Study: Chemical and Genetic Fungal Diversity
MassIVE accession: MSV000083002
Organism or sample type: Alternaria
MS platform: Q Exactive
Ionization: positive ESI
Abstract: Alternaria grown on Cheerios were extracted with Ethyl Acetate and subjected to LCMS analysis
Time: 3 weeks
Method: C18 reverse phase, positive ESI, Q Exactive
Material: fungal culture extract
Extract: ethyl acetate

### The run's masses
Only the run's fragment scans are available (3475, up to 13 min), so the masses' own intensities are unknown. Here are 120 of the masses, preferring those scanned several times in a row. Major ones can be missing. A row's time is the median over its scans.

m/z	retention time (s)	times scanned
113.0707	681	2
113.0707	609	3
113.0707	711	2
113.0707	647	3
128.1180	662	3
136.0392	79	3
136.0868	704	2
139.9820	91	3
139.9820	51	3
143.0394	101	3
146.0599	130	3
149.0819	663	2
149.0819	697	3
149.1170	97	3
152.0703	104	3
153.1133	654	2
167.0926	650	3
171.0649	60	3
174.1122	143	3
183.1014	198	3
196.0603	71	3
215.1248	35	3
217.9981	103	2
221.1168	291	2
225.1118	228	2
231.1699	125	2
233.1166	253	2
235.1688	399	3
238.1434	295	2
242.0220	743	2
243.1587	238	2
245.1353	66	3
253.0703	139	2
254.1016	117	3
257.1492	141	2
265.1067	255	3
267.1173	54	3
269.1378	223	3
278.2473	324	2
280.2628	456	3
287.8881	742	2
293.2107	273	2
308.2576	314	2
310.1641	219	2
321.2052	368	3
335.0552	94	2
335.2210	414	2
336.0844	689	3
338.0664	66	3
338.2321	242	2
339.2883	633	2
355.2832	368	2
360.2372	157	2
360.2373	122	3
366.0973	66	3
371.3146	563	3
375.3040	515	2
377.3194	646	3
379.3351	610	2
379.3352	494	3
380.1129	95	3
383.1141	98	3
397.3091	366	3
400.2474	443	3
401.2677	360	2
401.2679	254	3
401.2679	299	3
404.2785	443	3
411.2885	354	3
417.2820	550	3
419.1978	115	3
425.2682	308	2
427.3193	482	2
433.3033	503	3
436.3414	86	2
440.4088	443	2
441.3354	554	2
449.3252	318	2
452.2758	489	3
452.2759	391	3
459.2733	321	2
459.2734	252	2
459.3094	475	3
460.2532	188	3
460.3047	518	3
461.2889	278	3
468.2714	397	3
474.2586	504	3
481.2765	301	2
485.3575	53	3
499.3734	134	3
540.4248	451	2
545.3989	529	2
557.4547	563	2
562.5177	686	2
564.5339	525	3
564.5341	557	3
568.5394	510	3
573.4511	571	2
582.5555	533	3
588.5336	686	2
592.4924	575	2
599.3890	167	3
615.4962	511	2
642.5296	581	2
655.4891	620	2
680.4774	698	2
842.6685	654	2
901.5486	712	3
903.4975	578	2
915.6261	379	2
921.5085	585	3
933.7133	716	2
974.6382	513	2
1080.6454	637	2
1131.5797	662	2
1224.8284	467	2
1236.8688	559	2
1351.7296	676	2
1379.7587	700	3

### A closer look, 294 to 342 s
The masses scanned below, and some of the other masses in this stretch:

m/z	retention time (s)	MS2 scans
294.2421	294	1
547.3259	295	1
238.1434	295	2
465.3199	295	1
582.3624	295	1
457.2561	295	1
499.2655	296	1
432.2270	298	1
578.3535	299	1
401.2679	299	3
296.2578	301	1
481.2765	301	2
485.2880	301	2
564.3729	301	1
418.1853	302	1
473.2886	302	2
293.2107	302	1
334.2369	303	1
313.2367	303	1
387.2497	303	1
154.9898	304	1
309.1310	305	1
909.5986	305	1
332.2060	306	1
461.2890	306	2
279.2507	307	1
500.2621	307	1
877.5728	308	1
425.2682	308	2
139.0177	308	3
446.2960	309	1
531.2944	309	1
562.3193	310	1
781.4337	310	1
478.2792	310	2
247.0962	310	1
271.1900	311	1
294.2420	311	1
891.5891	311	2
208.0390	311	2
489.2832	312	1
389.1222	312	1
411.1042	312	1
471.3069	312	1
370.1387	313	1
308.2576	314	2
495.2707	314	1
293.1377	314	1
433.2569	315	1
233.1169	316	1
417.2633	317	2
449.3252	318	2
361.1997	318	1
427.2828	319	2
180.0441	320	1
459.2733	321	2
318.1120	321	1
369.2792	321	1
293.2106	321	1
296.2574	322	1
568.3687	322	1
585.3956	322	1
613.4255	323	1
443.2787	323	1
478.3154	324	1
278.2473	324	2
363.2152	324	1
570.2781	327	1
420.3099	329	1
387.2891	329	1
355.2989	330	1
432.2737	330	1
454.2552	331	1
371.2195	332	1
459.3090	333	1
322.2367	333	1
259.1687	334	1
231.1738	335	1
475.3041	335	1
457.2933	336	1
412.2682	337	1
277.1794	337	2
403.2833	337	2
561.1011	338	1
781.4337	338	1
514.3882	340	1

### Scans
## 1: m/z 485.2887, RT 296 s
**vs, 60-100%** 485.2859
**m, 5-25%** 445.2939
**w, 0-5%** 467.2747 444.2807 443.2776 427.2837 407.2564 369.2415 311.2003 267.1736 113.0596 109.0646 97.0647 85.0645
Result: Tentative composition C27H42NaO6+.
Peaks:
85.0645 C5H9O+
97.0647 C6H9O+
109.0646 C7H9O+
113.0596 C6H9O2+
267.1736 C19H23O+
311.2003 C21H27O2+
369.2415 C24H33O3+
427.2837 C27H39O4+
445.2939 C27H41O5+ loss of HNaO
467.2747 C27H40NaO5+ loss of H2O
485.2859 C27H42NaO6+ (precursor)

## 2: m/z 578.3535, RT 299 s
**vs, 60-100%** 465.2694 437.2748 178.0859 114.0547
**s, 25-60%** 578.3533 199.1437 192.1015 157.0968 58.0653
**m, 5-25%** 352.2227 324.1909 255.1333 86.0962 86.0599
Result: Putatively destruxin A (C29H47N5O7, [M+H]+): C=CCC1OC(=O)CCNC(=O)C(C)N(C)C(=O)C(C(C)C)N(C)C(=O)C(C(C)CC)NC(=O)C2CCCN2C1=O Isomers are not excluded.
Peaks:
58.0653 C3H8N+
86.0599 C4H8NO+
86.0962 C5H12N+
114.0547 C5H8NO2+
157.0968 C7H13N2O2+
178.0859 C10H12NO2+
199.1437 C10H19N2O2+
255.1333 C12H19N2O4+
324.1909 C16H26N3O4+
352.2227 C18H30N3O4+
437.2748 C22H37N4O5+
465.2694 C23H37N4O6+
578.3533 C29H48N5O7+ (precursor)

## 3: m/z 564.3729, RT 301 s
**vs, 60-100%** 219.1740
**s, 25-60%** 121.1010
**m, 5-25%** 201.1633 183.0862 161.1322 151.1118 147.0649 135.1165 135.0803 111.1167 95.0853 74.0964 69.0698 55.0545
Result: C28H54NO10+; most likely C28H50O10 as [M+NH4]+. No structure assigned.
Peaks:
55.0545 C4H7+
69.0698 C5H9+
95.0853 C7H11+
111.1167 C8H15+
135.0803 C9H11O+
135.1165 C10H15+
147.0649 C6H11O4+
151.1118 C10H15O+
161.1322 C12H17+
183.0862 C6H15O6+
201.1633 C15H21+
219.1740 C15H23O+

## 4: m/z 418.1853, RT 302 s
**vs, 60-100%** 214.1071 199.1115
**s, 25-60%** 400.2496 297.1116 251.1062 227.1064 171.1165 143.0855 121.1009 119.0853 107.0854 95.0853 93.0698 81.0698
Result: Composition C22H28NO7+; not identified further.
Peaks:
81.0698 C6H9+
93.0698 C7H9+
95.0853 C7H11+
107.0854 C8H11+
119.0853 C9H11+
143.0855 C11H11+
171.1165 C13H15+
199.1115 C14H15O+
214.1071 C10H16NO4+
227.1064 C15H15O2+
251.1062 C17H15O2+
297.1116 C18H17O4+

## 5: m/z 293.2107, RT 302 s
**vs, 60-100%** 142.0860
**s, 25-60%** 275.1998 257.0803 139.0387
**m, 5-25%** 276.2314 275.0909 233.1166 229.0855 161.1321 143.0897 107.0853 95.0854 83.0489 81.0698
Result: Composition C18H29O3+; not identified further. Much of the strong signal is not assigned to this ion.

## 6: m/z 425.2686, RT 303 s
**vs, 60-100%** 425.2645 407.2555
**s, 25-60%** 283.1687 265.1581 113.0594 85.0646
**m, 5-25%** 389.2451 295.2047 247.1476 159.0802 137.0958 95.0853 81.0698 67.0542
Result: By mass alone: 137.0958 C9H13O+, 113.0594 C6H9O2+, 95.0853 C7H11+, 85.0646 C5H9O+, 81.0698 C6H9+, 67.0542 C5H7+. No formula scored well. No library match.

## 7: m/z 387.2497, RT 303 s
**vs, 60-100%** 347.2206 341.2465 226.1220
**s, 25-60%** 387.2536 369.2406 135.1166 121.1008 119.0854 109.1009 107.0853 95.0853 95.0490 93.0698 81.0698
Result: By mass alone: 135.1166 C10H15+, 119.0854 C9H11+, 109.1009 C8H13+, 107.0853 C8H11+, 95.0853 C7H11+, 95.0490 C6H7O+, 93.0698 C7H9+, 81.0698 C6H9+. No formula scored well. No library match.

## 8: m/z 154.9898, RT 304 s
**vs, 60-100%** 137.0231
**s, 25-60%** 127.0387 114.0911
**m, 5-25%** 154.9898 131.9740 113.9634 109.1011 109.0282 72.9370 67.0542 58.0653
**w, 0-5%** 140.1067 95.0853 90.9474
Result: Likely iron adduct ion: FeC4H7N2O+. A better scan would help confirm this.

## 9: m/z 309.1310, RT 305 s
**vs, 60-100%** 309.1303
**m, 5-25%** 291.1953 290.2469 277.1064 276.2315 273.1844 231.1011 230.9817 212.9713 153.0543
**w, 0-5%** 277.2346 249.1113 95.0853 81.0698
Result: Losses from the precursor: C2H4O2 to 249.1113. By mass alone: 153.0543 C8H9O3+, 95.0853 C7H11+, 81.0698 C6H9+. No formula scored well. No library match.

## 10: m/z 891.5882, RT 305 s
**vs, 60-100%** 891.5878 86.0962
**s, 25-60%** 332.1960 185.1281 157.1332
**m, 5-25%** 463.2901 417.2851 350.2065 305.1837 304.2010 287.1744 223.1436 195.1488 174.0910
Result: By mass alone: 157.1332 C8H17N2O+, 86.0962 C5H12N+. Commonly read as 86.0962 (leucine or isoleucine immonium), though other structures fit. No formula scored well. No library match.

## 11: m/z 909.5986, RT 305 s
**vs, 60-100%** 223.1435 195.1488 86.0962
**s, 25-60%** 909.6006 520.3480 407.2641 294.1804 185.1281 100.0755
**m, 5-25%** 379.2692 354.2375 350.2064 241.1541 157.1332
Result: By mass alone: 157.1332 C8H17N2O+, 100.0755 C5H10NO+, 86.0962 C5H12N+. Commonly read as 86.0962 (leucine or isoleucine immonium), though other structures fit. No formula scored well. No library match.

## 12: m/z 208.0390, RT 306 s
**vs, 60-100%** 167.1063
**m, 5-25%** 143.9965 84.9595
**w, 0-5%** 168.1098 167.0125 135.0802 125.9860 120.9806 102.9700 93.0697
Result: Likely calcium adduct ion: CaC7H10N3O2+.

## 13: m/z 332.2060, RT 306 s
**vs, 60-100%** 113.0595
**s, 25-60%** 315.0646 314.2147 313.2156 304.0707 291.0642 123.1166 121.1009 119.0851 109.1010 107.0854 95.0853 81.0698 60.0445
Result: Tentative composition C16H30NO6+. A better scan would help confirm this.
Peaks:
81.0698 C6H9+
95.0853 C7H11+
107.0854 C8H11+
109.1010 C8H13+
113.0595 C6H9O2+
119.0851 C9H11+
123.1166 C9H15+

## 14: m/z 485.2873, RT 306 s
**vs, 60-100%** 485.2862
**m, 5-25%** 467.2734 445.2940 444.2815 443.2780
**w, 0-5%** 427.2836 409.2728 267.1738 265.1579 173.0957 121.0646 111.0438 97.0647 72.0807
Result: C27H42NaO6+; most likely C27H42O6 as [M+Na]+. No structure assigned.
Peaks:
97.0647 C6H9O+
111.0438 C6H7O2+
121.0646 C8H9O+
173.0957 C12H13O+
265.1579 C19H21O+
267.1738 C19H23O+
409.2728 C27H37O3+
427.2836 C27H39O4+
443.2780 C27H39O5+
445.2940 C27H41O5+ loss of HNaO
485.2862 C27H42NaO6+ (precursor)

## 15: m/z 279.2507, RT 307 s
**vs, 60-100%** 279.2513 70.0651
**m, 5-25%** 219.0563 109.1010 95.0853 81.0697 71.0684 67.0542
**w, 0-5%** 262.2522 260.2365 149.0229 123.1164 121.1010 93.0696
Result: By mass alone: 70.0651 C4H8N+, 67.0542 C5H7+. Commonly read as 70.0651 (proline immonium), though other structures fit. No formula scored well. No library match.

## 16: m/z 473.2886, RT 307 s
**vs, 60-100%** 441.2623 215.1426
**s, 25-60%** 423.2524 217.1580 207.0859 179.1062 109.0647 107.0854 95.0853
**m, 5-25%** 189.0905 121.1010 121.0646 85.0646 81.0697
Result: Losses from the precursor: CH4O to 441.2623. By mass alone: 121.0646 C8H9O+, 109.0647 C7H9O+, 107.0854 C8H11+, 95.0853 C7H11+, 85.0646 C5H9O+, 81.0697 C6H9+. No formula scored well. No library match.

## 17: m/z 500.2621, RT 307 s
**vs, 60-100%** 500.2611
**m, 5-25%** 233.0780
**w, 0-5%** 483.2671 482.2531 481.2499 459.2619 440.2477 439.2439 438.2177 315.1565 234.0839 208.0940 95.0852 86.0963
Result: Tentative composition C26H39NNaO7+. A better scan would help confirm this.
Peaks:
86.0963 C5H12N+
95.0852 C7H11+
208.0940 C9H15NNaO3+
233.0780 C11H14NaO4+
315.1565 C17H24NaO4+
439.2439 C25H36NaO5+ loss of CH3NO2
459.2619 C26H37NO6+•
500.2611 C26H39NNaO7+ (precursor)

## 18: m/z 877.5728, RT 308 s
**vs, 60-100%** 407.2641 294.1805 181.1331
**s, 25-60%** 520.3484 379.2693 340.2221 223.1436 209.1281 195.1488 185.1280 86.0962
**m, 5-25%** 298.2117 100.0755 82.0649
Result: By mass alone: 100.0755 C5H10NO+, 86.0962 C5H12N+, 82.0649 C5H8N+. Commonly read as 86.0962 (leucine or isoleucine immonium), though other structures fit. No formula scored well. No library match.

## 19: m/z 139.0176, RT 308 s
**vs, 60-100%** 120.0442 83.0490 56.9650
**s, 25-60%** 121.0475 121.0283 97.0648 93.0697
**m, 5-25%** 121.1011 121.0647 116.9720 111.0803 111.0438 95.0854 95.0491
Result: Likely calcium adduct ion: CaC4H7N2O+. A better scan would help confirm this.

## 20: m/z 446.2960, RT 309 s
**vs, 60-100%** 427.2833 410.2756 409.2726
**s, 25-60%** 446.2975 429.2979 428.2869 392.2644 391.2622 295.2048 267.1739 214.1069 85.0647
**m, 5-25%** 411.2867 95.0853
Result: Tentative composition C27H41O5+. What was isolated is the M+1 isotope of that ion.

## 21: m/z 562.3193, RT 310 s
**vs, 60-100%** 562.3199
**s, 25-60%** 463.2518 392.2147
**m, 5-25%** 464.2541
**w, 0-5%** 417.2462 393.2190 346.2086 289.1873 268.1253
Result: C26H45N5NaO7+; most likely C26H45N5O7 as [M+Na]+. No structure assigned.
Peaks:
417.2462 C20H34N4NaO4+
463.2518 C21H36N4NaO6+ loss of C5H9NO
562.3199 C26H45N5NaO7+ (precursor)

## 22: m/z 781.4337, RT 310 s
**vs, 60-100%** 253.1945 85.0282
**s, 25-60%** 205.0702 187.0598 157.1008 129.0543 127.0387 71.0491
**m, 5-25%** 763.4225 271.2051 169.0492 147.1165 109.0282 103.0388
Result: C41H65O14+; most likely C41H64O14 as [M+H]+. No structure assigned.
Peaks:
71.0491 C4H7O+
85.0282 C4H5O2+
103.0388 C4H7O3+
109.0282 C6H5O2+
127.0387 C6H7O3+
129.0543 C6H9O3+
147.1165 C11H15+
157.1008 C12H13+
169.0492 C8H9O4+
187.0598 C8H11O5+
205.0702 C8H13O6+
253.1945 C19H25+
271.2051 C19H27O+
763.4225 C41H63O13+ loss of H2O

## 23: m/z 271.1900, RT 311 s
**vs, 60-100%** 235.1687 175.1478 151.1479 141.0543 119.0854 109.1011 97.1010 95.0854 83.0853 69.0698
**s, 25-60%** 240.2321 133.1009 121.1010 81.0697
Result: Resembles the [M+H]+ spectrum of Neodihydroprotolichesterinic acid (CC1C(=O)OC(CCCCCCCCCC(C)(C)C)C1C(=O)O, m/z 327.2530); the precursor differs by -C4H8. So [M+H]+ of C15H26O4. The link is tentative.
Peaks:
69.0698 C5H9+
81.0697 C6H9+
83.0853 C6H11+
95.0854 C7H11+
97.1010 C7H13+
109.1011 C8H13+
119.0854 C9H11+
133.1009 C10H13+
141.0543 C7H9O3+
151.1479 C11H19+
175.1478 C13H19+
235.1687 C15H23O2+ loss of 2 H2O

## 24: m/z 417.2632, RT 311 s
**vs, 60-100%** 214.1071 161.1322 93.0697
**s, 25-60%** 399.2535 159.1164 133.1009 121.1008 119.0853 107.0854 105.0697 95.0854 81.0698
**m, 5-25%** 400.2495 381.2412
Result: C25H37O5+; most likely C25H36O5 as [M+H]+. No structure assigned.
Peaks:
81.0698 C6H9+
93.0697 C7H9+
95.0854 C7H11+
105.0697 C8H9+
107.0854 C8H11+
119.0853 C9H11+
133.1009 C10H13+
159.1164 C12H15+
161.1322 C12H17+
381.2412 C25H33O3+ loss of 2 H2O
399.2535 C25H35O4+ loss of H2O

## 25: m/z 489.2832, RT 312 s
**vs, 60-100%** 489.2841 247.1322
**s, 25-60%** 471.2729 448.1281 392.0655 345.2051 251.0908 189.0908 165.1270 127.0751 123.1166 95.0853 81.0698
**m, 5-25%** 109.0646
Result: Composition C28H41O7+; not identified further. A better scan would help confirm this.
Peaks:
81.0698 C6H9+
95.0853 C7H11+
109.0646 C7H9O+
123.1166 C9H15+
127.0751 C7H11O2+
165.1270 C11H17O+
189.0908 C12H13O2+
247.1322 C15H19O3+
251.0908 C13H15O5+
345.2051 C21H29O4+
471.2729 C28H39O6+ loss of H2O
489.2841 C28H41O7+ (precursor)

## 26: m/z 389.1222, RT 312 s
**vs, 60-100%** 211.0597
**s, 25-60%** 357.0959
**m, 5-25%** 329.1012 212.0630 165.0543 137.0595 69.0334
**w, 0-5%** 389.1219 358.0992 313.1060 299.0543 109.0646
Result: 3-O-methylfunicone, C20H20O8, [M+H]+, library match (level 2). SMILES CC=Cc1occ(C(=O)c2c(OC)cc(OC)cc2C(=O)OC)c(=O)c1OC.
Peaks:
69.0334 C4H5O+
109.0646 C7H9O+
137.0595 C8H9O2+
165.0543 C9H9O3+ (piece *c1coc(C=CC)c(OC)c1=O)
211.0597 C10H11O5+
299.0543 C16H11O6+ loss of C4H10O2
313.1060 C18H17O5+ loss of C2H4O3
329.1012 C18H17O6+ (piece *c1cc(OC)cc(OC)c1C(=O)c1coc(C=CC)c(OC)c1=O)
357.0959 C19H17O7+ loss of CH4O
389.1219 C20H21O8+ (precursor)

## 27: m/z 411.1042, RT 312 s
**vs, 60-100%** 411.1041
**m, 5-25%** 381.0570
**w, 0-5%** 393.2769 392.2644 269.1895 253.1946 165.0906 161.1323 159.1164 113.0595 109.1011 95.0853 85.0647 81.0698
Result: Elutes with scan 26, and together they fit one molecule, C20H20O8, as [M+H]+ there and [M+Na]+ here. From this scan alone: By mass alone: 161.1323 C12H17+, 159.1164 C12H15+, 113.0595 C6H9O2+, 109.1011 C8H13+, 95.0853 C7H11+, 85.0647 C5H9O+, 81.0698 C6H9+. No formula scored well. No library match.

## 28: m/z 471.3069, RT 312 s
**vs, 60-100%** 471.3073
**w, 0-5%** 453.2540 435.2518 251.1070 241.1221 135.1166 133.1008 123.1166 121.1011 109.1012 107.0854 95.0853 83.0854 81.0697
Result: C27H44NaO5+; most likely C27H44O5 as [M+Na]+. No structure assigned.
Peaks:
81.0697 C6H9+
83.0854 C6H11+
95.0853 C7H11+
107.0854 C8H11+
109.1012 C8H13+
123.1166 C9H15+
133.1008 C10H13+
135.1166 C10H15+
241.1221 C16H17O2+
471.3073 C27H44NaO5+ (precursor)

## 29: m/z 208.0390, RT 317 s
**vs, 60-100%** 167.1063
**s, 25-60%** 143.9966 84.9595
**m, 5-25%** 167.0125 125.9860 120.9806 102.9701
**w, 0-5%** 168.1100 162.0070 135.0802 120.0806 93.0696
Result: Likely calcium adduct ion: CaC7H10N3O2+.

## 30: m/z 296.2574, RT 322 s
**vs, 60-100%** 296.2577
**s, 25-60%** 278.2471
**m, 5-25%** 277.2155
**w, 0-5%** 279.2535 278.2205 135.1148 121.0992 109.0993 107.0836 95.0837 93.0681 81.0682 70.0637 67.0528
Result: Composition C18H34NO2+; not identified further. A better scan would help confirm this.
Peaks:
278.2471 C18H32NO+ loss of H2O
296.2577 C18H34NO2+ (precursor)

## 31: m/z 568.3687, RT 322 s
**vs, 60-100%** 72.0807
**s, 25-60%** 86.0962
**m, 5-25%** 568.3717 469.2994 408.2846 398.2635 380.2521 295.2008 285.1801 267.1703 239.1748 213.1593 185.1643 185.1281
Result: Tentatively CCCCC1CC(=O)NCC(=O)NC(C(C)C)C(=O)NC(CC(C)C)C(=O)NC(C)C(=O)NC(C(C)C)C(=O)O1 or a related isomer (C28H49N5O7, [M+H]+).
Peaks:
72.0807 C4H10N+
86.0962 C5H12N+
185.1281 C9H17N2O2+
185.1643 C10H21N2O+
213.1593 C11H21N2O2+
239.1748 C13H23N2O2+
267.1703 C14H23N2O3+
285.1801 C14H25N2O4+
295.2008 C16H27N2O3+
398.2635 C20H36N3O5+
408.2846 C22H38N3O4+
568.3717 C28H50N5O7+ (precursor)

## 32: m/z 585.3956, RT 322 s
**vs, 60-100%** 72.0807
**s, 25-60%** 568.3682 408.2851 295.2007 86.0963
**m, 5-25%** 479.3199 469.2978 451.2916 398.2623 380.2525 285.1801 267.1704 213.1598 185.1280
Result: Appears at about the same time as scan 31, and the two masses fit one molecule, C28H49N5O7, as [M+H]+ there and [M+NH4]+ here. Tentatively CCCCC1CC(=O)NCC(=O)NC(C(C)C)C(=O)NC(CC(C)C)C(=O)NC(C)C(=O)NC(C(C)C)C(=O)O1 or a related isomer (C28H49N5O7, [M+NH4]+).
Peaks:
72.0807 C4H10N+
86.0963 C5H12N+
185.1280 C9H17N2O2+
213.1598 C11H21N2O2+
267.1704 C14H23N2O3+
285.1801 C14H25N2O4+
295.2007 C16H27N2O3+
398.2623 C18H34N6O4+•
408.2851 C22H38N3O4+
451.2916 C23H39N4O5+
568.3682 C28H50N5O7+ loss of NH3

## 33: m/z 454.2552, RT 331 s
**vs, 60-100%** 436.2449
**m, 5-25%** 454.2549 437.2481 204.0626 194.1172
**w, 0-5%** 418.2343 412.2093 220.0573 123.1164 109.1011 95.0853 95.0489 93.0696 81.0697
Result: C25H37NNaO5+; most likely C25H37NO5 as [M+Na]+. No structure assigned.
Peaks:
194.1172 C11H16NO2+
204.0626 C9H11NNaO3+
220.0573 C9H11NNaO4+
436.2449 C25H35NNaO4+ loss of H2O
454.2549 C25H37NNaO5+ (precursor)

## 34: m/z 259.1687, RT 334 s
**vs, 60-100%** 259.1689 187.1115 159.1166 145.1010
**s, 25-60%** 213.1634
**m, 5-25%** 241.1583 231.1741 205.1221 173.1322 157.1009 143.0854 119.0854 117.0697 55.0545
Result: Composition C17H23O2+; not identified further.
Peaks:
55.0545 C4H7+
117.0697 C9H9+
119.0854 C9H11+
143.0854 C11H11+
145.1010 C11H13+
157.1009 C12H13+
159.1166 C12H15+
173.1322 C13H17+ loss of C4H6O2
187.1115 C13H15O+ loss of C4H8O
205.1221 C13H17O2+ loss of C4H6
213.1634 C16H21+ loss of CH2O2
231.1741 C16H23O+ loss of CO
241.1583 C17H21O+ loss of H2O
259.1689 C17H23O2+ (precursor)

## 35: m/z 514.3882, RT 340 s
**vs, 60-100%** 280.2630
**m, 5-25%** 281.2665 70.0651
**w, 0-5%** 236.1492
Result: Candidate ion formulas, none certain: C32H52NO4+ 0.81. If C32H52NO4+: fragments: 280.2630 C18H34NO+, 70.0651 C4H8N+. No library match.

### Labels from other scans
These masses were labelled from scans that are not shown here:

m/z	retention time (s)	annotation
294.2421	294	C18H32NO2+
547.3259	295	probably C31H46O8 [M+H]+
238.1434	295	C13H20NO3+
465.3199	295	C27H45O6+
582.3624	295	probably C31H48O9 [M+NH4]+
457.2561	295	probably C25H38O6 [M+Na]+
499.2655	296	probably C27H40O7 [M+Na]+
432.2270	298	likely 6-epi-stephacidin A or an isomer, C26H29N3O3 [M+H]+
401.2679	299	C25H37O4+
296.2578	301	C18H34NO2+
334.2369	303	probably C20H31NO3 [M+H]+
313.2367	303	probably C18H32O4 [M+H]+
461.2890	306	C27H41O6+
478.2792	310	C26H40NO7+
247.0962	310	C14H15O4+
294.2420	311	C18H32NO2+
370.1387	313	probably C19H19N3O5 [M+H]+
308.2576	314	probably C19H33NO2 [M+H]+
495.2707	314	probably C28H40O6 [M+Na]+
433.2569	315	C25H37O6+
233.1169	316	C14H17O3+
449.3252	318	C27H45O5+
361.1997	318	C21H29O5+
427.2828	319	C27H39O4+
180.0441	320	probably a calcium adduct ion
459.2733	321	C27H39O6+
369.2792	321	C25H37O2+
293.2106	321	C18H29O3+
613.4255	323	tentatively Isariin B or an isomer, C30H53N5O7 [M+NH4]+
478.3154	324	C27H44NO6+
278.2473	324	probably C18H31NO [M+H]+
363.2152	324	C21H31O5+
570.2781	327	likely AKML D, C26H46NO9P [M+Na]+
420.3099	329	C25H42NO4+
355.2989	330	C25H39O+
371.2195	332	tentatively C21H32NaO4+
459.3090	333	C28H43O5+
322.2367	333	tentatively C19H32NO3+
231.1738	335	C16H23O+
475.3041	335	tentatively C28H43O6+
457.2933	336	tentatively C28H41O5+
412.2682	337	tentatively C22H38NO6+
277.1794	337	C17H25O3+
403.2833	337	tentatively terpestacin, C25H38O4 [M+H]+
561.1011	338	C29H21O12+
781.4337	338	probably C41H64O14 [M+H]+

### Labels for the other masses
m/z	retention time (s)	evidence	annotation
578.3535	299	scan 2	putatively destruxin A or an isomer, C29H47N5O7 [M+H]+
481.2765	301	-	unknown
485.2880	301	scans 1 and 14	probably C27H42O6 [M+Na]+
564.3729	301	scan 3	probably C28H50O10 [M+NH4]+
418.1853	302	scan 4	C22H28NO7+
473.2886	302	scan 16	unknown
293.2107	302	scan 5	probably C18H29O3+ (the spectrum may be mixed)
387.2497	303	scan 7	unknown
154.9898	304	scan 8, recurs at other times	probably an iron adduct ion (perhaps background, or a peak's tail)
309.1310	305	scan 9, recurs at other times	unknown (perhaps background, or a peak's tail)
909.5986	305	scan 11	unknown
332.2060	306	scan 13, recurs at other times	tentatively C16H30NO6+ (perhaps background, or a peak's tail)
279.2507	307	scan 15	unknown
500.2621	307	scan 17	tentatively C26H39NNaO7+
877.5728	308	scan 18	unknown
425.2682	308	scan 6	unknown
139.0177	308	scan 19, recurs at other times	probably a calcium adduct ion (perhaps background, or a peak's tail)
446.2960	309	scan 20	perhaps an isotope peak of C27H41O5+
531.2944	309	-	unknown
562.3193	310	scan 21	probably C26H45N5O7 [M+Na]+
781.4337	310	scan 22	probably C41H64O14 [M+H]+
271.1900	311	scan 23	probably C15H26O4 [M+H]+
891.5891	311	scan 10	unknown
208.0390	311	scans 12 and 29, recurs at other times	probably a calcium adduct ion (perhaps background, or a peak's tail)
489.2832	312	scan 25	probably C28H41O7+
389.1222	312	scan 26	putatively 3-O-methylfunicone, C20H20O8 [M+H]+
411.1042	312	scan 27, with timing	probably [M+Na]+ of the molecule that gives 389.1222 (putatively 3-O-methylfunicone)
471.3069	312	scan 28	probably C27H44O5 [M+Na]+
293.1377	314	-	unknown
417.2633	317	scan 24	probably C25H36O5 [M+H]+
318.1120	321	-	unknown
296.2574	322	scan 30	probably C18H34NO2+
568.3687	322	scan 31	tentatively CCCCC1CC(=O)NCC(=O)NC(C(C)C)C(=O)NC(CC(C)C)C(=O)NC(C)C(=O)NC(C(C)C)C(=O)O1 or an isomer, C28H49N5O7 [M+H]+
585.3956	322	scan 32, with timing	probably [M+NH4]+ of the molecule that gives 568.3687 (C28H49N5O7)
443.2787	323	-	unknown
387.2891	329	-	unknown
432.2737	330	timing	probably [M+H]+ of the molecule that gives 454.2552 (C25H37NO5)
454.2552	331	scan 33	probably C25H37NO5 [M+Na]+
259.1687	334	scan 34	C17H23O2+
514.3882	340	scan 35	unknown

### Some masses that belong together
- At 312 s, 2 masses probably come from one molecule, putatively 3-O-methylfunicone (C20H20O8): 389.1222 [M+H]+ and 411.1042 [M+Na]+.
- At 322 s, 2 masses probably come from one molecule, tentatively CCCCC1CC(=O)NCC(=O)NC(C(C)C)C(=O)NC(CC(C)C)C(=O)NC(C)C(=O)NC(C(C)C)C(=O)O1 or an isomer (C28H49N5O7): 568.3687 [M+H]+ and 585.3956 [M+NH4]+.
- At 331 s, 2 masses probably come from one molecule, C25H37NO5: 454.2552 [M+Na]+ and 432.2737 [M+H]+.